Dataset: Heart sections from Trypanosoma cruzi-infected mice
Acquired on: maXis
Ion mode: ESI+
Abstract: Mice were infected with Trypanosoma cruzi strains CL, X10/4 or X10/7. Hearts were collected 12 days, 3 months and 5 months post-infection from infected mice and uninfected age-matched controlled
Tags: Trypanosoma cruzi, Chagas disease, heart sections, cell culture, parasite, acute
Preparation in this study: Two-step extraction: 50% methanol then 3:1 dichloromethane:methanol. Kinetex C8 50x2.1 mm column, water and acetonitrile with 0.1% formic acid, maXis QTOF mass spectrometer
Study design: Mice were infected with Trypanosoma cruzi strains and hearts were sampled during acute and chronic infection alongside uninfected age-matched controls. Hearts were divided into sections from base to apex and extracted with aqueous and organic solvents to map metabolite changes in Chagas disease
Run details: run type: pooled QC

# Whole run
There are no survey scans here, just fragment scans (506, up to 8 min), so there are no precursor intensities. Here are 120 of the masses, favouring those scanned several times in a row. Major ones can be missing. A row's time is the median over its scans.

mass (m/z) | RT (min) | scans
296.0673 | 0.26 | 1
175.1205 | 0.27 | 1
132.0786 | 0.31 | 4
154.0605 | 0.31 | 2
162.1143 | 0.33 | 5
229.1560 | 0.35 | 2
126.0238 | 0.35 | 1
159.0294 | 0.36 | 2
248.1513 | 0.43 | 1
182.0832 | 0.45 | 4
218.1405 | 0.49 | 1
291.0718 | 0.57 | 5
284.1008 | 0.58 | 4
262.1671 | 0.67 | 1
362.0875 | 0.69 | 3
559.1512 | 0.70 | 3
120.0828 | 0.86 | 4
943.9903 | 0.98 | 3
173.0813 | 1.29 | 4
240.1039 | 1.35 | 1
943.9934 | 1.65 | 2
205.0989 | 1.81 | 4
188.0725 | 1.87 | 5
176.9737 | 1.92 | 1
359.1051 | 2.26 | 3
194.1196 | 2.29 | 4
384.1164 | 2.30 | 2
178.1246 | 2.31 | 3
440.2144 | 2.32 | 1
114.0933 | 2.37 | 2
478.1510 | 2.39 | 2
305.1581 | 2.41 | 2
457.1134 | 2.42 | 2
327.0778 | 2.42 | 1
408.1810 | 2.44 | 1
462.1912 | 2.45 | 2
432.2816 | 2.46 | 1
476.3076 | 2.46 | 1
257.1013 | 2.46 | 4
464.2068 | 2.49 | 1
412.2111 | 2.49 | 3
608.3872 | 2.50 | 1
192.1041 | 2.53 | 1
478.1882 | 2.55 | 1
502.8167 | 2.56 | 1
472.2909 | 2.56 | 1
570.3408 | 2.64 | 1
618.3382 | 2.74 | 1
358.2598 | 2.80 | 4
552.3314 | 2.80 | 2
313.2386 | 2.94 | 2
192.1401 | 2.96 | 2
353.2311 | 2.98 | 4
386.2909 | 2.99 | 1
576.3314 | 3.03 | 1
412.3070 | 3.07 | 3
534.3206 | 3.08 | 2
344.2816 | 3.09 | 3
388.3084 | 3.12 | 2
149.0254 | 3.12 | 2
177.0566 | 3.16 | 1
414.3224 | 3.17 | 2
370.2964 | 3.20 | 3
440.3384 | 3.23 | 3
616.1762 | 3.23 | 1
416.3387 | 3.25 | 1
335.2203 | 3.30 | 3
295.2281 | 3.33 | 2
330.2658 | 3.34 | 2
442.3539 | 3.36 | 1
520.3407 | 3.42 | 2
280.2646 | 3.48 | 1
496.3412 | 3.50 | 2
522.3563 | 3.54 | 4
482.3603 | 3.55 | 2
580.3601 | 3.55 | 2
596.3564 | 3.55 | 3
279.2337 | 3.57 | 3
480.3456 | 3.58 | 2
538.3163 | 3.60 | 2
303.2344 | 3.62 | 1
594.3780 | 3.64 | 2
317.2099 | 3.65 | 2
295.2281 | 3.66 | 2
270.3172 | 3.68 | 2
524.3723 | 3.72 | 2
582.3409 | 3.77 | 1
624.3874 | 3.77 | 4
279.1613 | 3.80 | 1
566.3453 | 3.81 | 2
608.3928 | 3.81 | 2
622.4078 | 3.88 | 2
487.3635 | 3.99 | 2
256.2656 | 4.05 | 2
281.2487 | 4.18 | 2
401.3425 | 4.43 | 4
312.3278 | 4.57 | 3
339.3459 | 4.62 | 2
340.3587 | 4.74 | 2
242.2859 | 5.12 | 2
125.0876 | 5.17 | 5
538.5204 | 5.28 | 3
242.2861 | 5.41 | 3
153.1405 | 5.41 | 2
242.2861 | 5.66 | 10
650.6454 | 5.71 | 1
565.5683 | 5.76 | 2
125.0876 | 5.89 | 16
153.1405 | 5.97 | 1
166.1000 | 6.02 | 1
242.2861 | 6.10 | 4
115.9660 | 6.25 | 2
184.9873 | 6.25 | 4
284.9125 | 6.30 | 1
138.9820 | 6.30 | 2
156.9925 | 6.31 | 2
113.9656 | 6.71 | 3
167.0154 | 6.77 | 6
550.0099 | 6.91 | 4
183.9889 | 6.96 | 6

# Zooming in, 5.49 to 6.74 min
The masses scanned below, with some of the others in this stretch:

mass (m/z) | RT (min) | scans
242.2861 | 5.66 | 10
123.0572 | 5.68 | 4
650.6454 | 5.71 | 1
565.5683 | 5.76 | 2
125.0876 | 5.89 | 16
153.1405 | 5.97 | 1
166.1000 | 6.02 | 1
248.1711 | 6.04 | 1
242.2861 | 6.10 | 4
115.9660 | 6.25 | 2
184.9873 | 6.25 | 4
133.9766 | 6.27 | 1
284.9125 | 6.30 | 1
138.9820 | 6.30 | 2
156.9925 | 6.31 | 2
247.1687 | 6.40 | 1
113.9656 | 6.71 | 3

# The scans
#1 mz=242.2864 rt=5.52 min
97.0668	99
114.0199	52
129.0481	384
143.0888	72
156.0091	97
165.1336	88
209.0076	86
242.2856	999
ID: Best ion formula, uncertain: C16H36N+. This scan alone may not settle the call.

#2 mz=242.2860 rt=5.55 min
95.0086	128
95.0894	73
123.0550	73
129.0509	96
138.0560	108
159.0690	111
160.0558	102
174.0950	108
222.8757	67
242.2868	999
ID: Best ion formula, uncertain: C16H36N+. This scan alone may not settle the call.

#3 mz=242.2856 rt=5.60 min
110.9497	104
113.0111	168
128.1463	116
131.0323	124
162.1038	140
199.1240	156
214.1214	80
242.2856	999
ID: Best ion formula, uncertain: C16H36N+.

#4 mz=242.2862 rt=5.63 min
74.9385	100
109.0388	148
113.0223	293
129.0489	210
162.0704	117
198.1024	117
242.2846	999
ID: Best ion formula, uncertain: C16H36N+. This scan alone may not settle the call.

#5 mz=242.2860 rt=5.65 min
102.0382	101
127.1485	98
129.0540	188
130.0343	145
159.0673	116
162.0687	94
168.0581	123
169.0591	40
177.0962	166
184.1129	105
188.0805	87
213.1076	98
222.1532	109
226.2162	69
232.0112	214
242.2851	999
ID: Best ion formula, uncertain: C16H36N+. This scan alone may not settle the call. Much of the strong signal is not assigned to this ion.

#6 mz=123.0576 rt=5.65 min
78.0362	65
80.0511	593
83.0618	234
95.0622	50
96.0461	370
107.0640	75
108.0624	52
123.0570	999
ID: Neutral losses: HCN to 96.0461, HNCO to 80.0511, CH3NO to 78.0362. Small ions: 96.0461 C5H6NO+, 95.0622 C5H7N2+, 83.0618 C4H7N2+, 80.0511 C5H6N+.

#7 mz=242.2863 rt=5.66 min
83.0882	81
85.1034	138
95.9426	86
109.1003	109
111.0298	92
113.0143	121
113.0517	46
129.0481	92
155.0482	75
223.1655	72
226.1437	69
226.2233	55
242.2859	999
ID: Best ion formula, uncertain: C16H36N+. This scan alone may not settle the call.

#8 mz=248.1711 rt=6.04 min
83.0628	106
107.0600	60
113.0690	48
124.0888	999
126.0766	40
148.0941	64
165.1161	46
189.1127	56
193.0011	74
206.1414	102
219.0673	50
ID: Best ion formula, uncertain: C12H19N6+. What was isolated is the M+1 isotope of that ion. (p = 0.75)

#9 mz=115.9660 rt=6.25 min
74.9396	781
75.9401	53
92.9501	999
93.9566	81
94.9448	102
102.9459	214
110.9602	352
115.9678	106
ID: Reads as inorganic or metal-containing ion. (p = 0.80)

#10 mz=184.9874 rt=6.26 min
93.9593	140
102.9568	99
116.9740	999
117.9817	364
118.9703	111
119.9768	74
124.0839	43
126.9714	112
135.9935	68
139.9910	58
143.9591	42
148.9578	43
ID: Reads as inorganic or metal-containing ion. (p = 0.80)

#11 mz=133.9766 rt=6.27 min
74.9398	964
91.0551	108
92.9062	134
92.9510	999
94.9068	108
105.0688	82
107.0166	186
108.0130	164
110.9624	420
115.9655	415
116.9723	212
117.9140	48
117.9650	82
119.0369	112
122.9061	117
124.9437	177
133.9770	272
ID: Reads as inorganic or metal-containing ion. (p = 0.80)

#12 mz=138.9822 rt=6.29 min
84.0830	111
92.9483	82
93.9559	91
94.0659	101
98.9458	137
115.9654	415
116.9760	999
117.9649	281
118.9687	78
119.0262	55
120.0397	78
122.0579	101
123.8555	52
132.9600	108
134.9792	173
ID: Reads as inorganic or metal-containing ion. This scan alone may not settle the call. (p = 0.78)

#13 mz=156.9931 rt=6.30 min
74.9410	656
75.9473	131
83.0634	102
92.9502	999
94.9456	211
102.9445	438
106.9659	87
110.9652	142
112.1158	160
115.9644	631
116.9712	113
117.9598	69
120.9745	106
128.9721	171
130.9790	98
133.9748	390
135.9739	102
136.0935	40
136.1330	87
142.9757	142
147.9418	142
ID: Reads as inorganic or metal-containing ion. (p = 0.80)

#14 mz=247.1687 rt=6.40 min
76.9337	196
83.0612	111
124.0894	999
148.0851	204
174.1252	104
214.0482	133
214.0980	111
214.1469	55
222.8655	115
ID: Best ion formula, uncertain: C12H19N6+. This scan alone may not settle the call. Much of the strong signal is not assigned to this ion.

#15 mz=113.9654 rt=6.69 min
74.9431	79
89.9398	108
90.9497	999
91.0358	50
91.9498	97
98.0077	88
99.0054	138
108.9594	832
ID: Likely iron adduct ion: FeC2H4NO+. This scan alone may not settle the call. (p = 0.94)

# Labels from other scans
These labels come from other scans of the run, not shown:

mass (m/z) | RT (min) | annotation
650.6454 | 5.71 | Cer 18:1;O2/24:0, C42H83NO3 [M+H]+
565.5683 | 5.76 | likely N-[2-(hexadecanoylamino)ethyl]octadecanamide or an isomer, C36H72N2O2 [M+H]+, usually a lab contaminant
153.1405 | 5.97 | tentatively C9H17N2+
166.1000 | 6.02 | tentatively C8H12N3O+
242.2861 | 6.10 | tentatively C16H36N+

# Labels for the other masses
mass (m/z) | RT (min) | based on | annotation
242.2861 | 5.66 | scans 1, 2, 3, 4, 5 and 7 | tentatively C16H36N+
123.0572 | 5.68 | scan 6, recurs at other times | unknown (perhaps background, or a peak's tail)
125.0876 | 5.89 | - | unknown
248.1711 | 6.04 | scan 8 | perhaps an isotope peak of C12H19N6+
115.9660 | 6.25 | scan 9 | probably an inorganic or metal-containing ion
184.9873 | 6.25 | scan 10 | probably an inorganic or metal-containing ion
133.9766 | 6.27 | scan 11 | probably an inorganic or metal-containing ion
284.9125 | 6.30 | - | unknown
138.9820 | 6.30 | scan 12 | probably an inorganic or metal-containing ion
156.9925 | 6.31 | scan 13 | probably an inorganic or metal-containing ion
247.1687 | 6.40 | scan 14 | tentatively C12H19N6+ (the spectrum may be mixed)
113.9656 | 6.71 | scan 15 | probably an iron adduct ion